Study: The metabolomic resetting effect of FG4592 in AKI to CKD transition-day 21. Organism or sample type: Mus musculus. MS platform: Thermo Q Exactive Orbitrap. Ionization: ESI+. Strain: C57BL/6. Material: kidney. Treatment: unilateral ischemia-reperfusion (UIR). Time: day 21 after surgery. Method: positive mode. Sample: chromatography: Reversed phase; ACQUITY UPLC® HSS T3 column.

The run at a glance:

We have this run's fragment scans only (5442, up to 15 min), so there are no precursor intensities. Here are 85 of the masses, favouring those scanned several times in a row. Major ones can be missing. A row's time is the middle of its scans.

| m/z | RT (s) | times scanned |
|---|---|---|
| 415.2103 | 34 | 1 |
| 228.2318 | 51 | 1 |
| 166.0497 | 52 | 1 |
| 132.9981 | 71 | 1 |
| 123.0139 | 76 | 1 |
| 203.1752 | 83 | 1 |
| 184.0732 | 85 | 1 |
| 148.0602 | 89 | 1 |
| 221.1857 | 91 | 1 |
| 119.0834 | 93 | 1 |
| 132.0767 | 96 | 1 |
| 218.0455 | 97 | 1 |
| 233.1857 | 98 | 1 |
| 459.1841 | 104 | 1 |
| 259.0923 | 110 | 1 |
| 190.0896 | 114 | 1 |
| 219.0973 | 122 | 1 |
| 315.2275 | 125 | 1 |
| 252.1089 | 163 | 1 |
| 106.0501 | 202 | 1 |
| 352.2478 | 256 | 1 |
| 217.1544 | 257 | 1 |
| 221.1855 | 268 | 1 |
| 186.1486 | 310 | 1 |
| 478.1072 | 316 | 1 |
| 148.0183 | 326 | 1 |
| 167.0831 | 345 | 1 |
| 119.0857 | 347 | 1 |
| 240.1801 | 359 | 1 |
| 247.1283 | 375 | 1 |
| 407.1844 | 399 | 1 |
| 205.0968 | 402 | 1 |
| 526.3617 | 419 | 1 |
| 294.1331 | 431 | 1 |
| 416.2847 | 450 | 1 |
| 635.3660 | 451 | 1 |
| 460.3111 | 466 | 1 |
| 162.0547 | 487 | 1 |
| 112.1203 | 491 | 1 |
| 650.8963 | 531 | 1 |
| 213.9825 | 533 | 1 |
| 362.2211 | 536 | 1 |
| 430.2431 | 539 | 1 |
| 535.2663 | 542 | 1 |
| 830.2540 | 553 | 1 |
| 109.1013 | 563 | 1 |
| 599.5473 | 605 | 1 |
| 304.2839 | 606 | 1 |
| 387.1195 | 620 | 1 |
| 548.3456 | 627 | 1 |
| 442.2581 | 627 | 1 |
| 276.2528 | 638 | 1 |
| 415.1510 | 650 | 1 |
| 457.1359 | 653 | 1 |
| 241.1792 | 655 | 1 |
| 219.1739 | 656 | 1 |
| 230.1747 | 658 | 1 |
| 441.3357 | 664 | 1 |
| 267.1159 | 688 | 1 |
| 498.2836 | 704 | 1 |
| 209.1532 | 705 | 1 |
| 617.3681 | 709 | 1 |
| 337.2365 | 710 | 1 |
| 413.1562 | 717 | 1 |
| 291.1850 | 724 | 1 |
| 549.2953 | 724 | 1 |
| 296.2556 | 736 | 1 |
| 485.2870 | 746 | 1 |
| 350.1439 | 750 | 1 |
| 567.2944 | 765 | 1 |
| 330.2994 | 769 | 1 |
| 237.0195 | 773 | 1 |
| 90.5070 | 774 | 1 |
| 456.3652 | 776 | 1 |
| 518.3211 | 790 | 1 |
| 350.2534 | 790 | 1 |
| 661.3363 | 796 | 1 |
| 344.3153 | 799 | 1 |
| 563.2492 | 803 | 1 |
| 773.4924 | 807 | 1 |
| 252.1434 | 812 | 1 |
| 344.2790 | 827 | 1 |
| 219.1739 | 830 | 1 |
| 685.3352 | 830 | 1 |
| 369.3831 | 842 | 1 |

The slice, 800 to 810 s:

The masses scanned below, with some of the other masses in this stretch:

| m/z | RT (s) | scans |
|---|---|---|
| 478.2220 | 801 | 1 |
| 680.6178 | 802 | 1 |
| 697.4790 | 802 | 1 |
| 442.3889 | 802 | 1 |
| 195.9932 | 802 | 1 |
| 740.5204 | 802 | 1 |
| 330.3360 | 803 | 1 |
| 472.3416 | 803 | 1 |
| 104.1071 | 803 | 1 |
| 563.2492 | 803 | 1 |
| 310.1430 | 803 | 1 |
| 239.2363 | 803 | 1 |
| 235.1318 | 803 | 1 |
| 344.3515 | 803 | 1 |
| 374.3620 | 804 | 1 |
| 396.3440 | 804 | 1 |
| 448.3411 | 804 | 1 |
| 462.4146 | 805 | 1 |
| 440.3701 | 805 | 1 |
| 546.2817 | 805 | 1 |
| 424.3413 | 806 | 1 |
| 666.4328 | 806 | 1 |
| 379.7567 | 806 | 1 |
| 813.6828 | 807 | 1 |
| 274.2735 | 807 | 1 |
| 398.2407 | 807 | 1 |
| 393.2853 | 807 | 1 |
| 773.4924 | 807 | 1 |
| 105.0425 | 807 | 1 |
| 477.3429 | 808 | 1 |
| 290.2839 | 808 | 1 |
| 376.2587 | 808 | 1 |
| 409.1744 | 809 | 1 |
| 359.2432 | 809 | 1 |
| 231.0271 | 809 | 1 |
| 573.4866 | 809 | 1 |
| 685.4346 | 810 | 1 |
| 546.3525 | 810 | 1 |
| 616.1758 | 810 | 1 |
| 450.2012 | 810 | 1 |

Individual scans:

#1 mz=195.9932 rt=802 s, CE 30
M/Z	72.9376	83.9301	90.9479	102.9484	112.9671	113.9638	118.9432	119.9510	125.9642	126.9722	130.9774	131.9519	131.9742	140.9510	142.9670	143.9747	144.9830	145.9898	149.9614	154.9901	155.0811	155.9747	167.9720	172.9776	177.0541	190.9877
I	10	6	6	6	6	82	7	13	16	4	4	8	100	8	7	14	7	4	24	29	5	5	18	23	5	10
Reads as inorganic or metal-containing ion.

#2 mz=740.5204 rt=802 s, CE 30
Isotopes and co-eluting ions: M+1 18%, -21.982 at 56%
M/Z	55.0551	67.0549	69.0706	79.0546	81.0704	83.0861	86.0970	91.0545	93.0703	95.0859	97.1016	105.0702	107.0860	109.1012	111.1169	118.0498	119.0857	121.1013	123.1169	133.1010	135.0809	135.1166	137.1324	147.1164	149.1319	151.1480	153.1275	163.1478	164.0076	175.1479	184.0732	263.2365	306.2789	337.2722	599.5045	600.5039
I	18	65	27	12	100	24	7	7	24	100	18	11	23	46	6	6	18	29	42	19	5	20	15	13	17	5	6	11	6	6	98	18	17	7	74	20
Composition C41H75NO8P+; not identified further. Likely class: Glycerophospholipids.
Peak formulas, by exact mass: 599.5045 = C39H67O4+ (loss of C2H8NO4P) | 306.2789 = C20H36NO+ | 184.0732 = C5H15NO4P+ | 175.1479 = C13H19+ | 163.1478 = C12H19+ | 153.1275 = C10H17O+ | 151.1480 = C11H19+ | 149.1319 = C11H17+ | 147.1164 = C11H15+ | 137.1324 = C10H17+ | 135.1166 = C10H15+ | 135.0809 = C9H11O+ | 133.1010 = C10H13+ | 123.1169 = C9H15+ | 121.1013 = C9H13+ | 119.0857 = C9H11+ | 118.0498 = C4H8NO3+ | 111.1169 = C8H15+ | 109.1012 = C8H13+ | 107.0860 = C8H11+ | 105.0702 = C8H9+ | 97.1016 = C7H13+ | 95.0859 = C7H11+ | 93.0703 = C7H9+ | 91.0545 = C7H7+ | 86.0970 = C5H12N+ | 83.0861 = C6H11+ | 81.0704 = C6H9+ | 79.0546 = C6H7+ | 69.0706 = C5H9+ | 67.0549 = C5H7+ | 55.0551 = C4H7+

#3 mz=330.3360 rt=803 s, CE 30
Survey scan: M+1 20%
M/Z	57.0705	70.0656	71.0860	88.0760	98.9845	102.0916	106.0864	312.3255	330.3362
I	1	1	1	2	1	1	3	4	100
Composition C20H44NO2+; not identified further.
Peak formulas, by exact mass: 330.3362 = precursor | 71.0860 = C5H11+ | 57.0705 = C4H9+

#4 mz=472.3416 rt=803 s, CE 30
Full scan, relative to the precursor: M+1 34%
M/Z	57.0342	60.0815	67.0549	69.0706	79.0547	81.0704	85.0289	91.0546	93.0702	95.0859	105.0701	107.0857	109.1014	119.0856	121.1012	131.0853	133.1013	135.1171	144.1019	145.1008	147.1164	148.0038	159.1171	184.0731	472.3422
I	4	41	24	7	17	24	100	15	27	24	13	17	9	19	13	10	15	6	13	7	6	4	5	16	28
Composition C29H46NO4+; not identified further. Likely class: Fatty Acyls.
Peak formulas, by exact mass: 472.3422 = precursor | 159.1171 = C12H15+ | 147.1164 = C11H15+ | 145.1008 = C11H13+ | 144.1019 = C7H14NO2+ | 135.1171 = C10H15+ | 133.1013 = C10H13+ | 131.0853 = C10H11+ | 121.1012 = C9H13+ | 119.0856 = C9H11+ | 109.1014 = C8H13+ | 107.0857 = C8H11+ | 105.0701 = C8H9+ | 95.0859 = C7H11+ | 93.0702 = C7H9+ | 91.0546 = C7H7+ | 85.0289 = C4H5O2+ | 81.0704 = C6H9+ | 79.0547 = C6H7+ | 69.0706 = C5H9+ | 67.0549 = C5H7+ | 60.0815 = C3H10N+ | 57.0342 = C3H5O+

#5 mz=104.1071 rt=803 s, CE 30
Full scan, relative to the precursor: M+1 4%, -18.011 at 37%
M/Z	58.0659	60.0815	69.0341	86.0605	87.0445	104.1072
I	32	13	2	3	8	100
Best structure, with high confidence: Choline, C[N+](C)(C)CCO (C5H14NO, [M]+). Likely class: Organonitrogen compounds.
Peak formulas, by exact mass: 104.1072 = precursor | 60.0815 = C3H10N+ protonated trimethylamine | 58.0659 = C3H8N+ dimethyliminium
Ranked candidates for C5H14NO [M]+: Choline, C[N+](C)(C)CCO: 0.94 | something else: 0.06

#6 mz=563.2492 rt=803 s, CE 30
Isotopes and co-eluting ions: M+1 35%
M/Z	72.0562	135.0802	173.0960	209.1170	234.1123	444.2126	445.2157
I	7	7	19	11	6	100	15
Fragments with one fitting formula: 173.0960 C12H13O+, 135.0802 C9H11O+, 72.0562 C2H6N3+. Formula: undetermined. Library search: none.

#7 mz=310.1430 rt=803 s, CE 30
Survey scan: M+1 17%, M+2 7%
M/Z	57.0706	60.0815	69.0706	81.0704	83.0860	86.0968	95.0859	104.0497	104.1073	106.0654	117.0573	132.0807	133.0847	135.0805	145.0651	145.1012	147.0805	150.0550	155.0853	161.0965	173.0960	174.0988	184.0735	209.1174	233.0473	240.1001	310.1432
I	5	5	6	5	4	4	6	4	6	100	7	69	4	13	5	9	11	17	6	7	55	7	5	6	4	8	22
Tentative composition C19H20NO3+.
Peak formulas, by exact mass: 310.1432 = precursor | 173.0960 = C12H13O+ (loss of C7H7NO2) | 161.0965 = C11H13O+ (loss of C8H7NO2) | 155.0853 = C12H11+ (loss of C7H9NO3) | 150.0550 = C8H8NO2+ (loss of C11H12O) | 147.0805 = C10H11O+ (loss of C9H9NO2) | 145.1012 = C11H13+ (loss of C8H7NO3) | 145.0651 = C10H9O+ (loss of C9H11NO2) | 135.0805 = C9H11O+ (loss of C10H9NO2) | 132.0807 = C9H10N+ (loss of C10H10O3) | 106.0654 = C7H8N+ | 104.0497 = C7H6N+ | 95.0859 = C7H11+ | 86.0968 = C5H12N+ | 83.0860 = C6H11+ | 81.0704 = C6H9+ | 69.0706 = C5H9+ | 60.0815 = C3H10N+ | 57.0706 = C4H9+

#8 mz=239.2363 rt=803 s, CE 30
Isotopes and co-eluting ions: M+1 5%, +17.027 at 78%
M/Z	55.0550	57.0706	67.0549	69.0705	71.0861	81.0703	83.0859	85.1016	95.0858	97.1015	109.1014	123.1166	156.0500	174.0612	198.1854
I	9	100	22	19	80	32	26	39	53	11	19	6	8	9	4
Composition C16H31O+; not identified further. Likely class: Fatty Acyls.
Peak formulas, by exact mass: 123.1166 = C9H15+ (loss of C7H16O) | 109.1014 = C8H13+ (loss of C8H18O) | 97.1015 = C7H13+ (loss of C9H18O) | 95.0858 = C7H11+ (loss of C9H20O) | 85.1016 = C6H13+ (loss of C10H18O) | 83.0859 = C6H11+ (loss of C10H20O) | 81.0703 = C6H9+ (loss of C10H22O) | 71.0861 = C5H11+ (loss of C11H20O) | 69.0705 = C5H9+ (loss of C11H22O) | 67.0549 = C5H7+ (loss of C11H24O) | 57.0706 = C4H9+ (loss of C12H22O) | 55.0550 = C4H7+ (loss of C12H24O)

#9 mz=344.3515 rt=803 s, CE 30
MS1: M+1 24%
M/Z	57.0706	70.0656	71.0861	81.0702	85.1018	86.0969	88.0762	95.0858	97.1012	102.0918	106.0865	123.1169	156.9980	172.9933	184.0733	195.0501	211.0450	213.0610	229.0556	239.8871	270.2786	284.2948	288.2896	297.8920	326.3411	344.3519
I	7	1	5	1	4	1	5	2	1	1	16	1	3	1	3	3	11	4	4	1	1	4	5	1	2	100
Tentative composition C21H46NO2+.
Peak formulas, by exact mass: 344.3519 = precursor | 288.2896 = C17H38NO2+ (loss of C4H8) | 284.2948 = C18H38NO+ (loss of C3H8O) | 123.1169 = C9H15+ | 97.1012 = C7H13+ | 95.0858 = C7H11+ | 85.1018 = C6H13+ | 81.0702 = C6H9+ | 71.0861 = C5H11+ | 57.0706 = C4H9+

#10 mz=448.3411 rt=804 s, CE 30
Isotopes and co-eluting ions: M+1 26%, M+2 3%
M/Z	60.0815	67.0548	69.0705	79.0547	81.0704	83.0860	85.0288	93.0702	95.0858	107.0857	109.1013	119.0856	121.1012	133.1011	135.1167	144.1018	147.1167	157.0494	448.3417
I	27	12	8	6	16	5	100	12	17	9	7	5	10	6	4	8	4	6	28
CAR 20:4, C27H45NO4, [M+H]+ (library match). The chain is known only by its carbons and double bonds. Class: acylcarnitine.
Peak formulas, by exact mass: 448.3417 = precursor | 157.0494 = C7H9O4+ | 147.1167 = C11H15+ | 144.1018 = C7H14NO2+ | 135.1167 = C10H15+ | 133.1011 = C10H13+ | 121.1012 = C9H13+ | 119.0856 = C9H11+ | 109.1013 = C8H13+ | 107.0857 = C8H11+ | 95.0858 = C7H11+ | 93.0702 = C7H9+ | 85.0288 = C4H5O2+ | 83.0860 = C6H11+ | 81.0704 = C6H9+ | 79.0547 = C6H7+ | 69.0705 = C5H9+ | 67.0548 = C5H7+ | 60.0815 = C3H10N+

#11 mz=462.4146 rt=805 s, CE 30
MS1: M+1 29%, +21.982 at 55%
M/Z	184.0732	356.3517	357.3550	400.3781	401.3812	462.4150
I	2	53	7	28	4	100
C26H56NO5+; most likely C26H55NO5 as [M+H]+. No structure assigned.

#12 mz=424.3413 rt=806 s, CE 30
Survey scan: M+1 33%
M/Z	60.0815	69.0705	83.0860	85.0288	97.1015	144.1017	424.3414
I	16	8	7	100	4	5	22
Composition C25H46NO4+; not identified further. Likely class: Fatty Acyls.
Peak formulas, by exact mass: 424.3414 = precursor | 144.1017 = C7H14NO2+ | 97.1015 = C7H13+ | 85.0288 = C4H5O2+ | 83.0860 = C6H11+ | 69.0705 = C5H9+ | 60.0815 = C3H10N+

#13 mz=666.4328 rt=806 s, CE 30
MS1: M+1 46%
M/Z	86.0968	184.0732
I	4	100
Probably PC 25:1;O2, C33H64NO10P, as [M+H]+.
Peak formulas, by exact mass: 184.0732 = C5H15NO4P+ | 86.0968 = C5H12N+

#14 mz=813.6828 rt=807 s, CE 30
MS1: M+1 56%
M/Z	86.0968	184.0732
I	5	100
Level 3: SM 42:2;O2 | C47H93N2O6P | [M+H]+.
Peak formulas, by exact mass: 184.0732 = C5H15NO4P+ | 86.0968 = C5H12N+

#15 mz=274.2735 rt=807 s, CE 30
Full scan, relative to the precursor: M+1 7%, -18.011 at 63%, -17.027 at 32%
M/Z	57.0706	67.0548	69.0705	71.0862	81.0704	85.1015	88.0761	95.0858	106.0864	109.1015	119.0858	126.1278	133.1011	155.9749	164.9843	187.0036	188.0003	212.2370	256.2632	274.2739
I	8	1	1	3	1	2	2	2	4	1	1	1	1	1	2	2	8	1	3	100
Composition C16H36NO2+; not identified further.
Peak formulas, by exact mass: 274.2739 = precursor | 256.2632 = C16H34NO+ (loss of H2O) | 212.2370 = C14H30N+ (loss of C2H6O2) | 109.1015 = C8H13+ | 95.0858 = C7H11+ | 85.1015 = C6H13+ (loss of C10H23NO2) | 81.0704 = C6H9+ | 71.0862 = C5H11+ | 69.0705 = C5H9+ | 67.0548 = C5H7+ | 57.0706 = C4H9+

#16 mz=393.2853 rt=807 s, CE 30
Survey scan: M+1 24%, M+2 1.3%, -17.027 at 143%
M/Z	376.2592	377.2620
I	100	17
Tentative composition C21H37N4O3+.
Peak formulas, by exact mass: 376.2592 = C21H34N3O3+ (loss of NH3)

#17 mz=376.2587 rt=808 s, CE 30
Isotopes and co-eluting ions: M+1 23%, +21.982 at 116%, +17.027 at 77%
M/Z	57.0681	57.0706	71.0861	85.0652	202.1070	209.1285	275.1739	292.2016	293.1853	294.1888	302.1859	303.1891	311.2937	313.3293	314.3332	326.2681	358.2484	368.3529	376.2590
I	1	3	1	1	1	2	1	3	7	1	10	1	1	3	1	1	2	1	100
[M+H]+ of C21H33N3O3, probably CC(C)(C)C(=O)Nc1cc(NC(=O)C(C)(C)C)cc(NC(=O)C(C)(C)C)c1.

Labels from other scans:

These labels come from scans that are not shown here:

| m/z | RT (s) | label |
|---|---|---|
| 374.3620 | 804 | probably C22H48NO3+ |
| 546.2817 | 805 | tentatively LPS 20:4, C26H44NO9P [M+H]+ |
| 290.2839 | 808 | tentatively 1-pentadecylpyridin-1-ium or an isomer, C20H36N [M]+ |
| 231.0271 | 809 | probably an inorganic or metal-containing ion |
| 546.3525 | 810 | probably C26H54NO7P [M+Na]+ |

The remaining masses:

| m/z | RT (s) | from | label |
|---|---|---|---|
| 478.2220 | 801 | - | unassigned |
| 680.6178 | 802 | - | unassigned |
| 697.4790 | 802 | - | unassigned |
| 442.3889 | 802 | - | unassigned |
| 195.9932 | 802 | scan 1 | probably an inorganic or metal-containing ion |
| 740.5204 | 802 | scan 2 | C41H75NO8P+ |
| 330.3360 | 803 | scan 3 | C20H44NO2+ |
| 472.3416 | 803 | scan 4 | C29H46NO4+ |
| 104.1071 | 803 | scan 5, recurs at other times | Choline, C5H14NO [M]+ (perhaps background, or a peak's tail) |
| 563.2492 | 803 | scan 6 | unassigned |
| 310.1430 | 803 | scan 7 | tentatively C19H20NO3+ |
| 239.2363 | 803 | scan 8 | C16H31O+ |
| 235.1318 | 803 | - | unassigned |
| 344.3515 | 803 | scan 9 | tentatively C21H46NO2+ |
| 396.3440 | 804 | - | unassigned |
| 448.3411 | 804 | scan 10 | putatively CAR 20:4, C27H45NO4 [M+H]+ |
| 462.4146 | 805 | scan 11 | probably C26H55NO5 [M+H]+ |
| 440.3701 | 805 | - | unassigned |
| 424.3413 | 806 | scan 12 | C25H46NO4+ |
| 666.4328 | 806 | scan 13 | likely PC 25:1;O2, C33H64NO10P [M+H]+ |
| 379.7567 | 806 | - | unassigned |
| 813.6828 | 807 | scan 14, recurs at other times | SM 42:2;O2, C47H93N2O6P [M+H]+ (perhaps background, or a peak's tail) |
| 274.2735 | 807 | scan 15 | C16H36NO2+ |
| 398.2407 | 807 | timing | probably [M+Na]+ of the molecule that gives 376.2587 (C21H33N3O3), usually a lab contaminant |
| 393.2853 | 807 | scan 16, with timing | probably [M+NH4]+ of the molecule that gives 376.2587 (C21H33N3O3), usually a lab contaminant |
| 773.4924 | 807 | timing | probably [2M+Na]+ of the molecule that gives 376.2587 (C21H33N3O3), usually a lab contaminant |
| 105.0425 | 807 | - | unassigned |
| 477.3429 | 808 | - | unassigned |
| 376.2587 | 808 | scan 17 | likely CC(C)(C)C(=O)Nc1cc(NC(=O)C(C)(C)C)cc(NC(=O)C(C)(C)C)c1, C21H33N3O3 [M+H]+, usually a lab contaminant |
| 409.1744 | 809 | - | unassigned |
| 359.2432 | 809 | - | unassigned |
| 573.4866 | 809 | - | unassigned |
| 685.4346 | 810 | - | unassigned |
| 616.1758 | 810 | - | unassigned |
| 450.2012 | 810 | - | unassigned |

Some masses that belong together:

- At 808 s, 4 masses probably come from one molecule, likely CC(C)(C)C(=O)Nc1cc(NC(=O)C(C)(C)C)cc(NC(=O)C(C)(C)C)c1 (C21H33N3O3), usually a lab contaminant: 376.2587 [M+H]+, 398.2407 [M+Na]+, 393.2853 [M+NH4]+ and 773.4924 [2M+Na]+.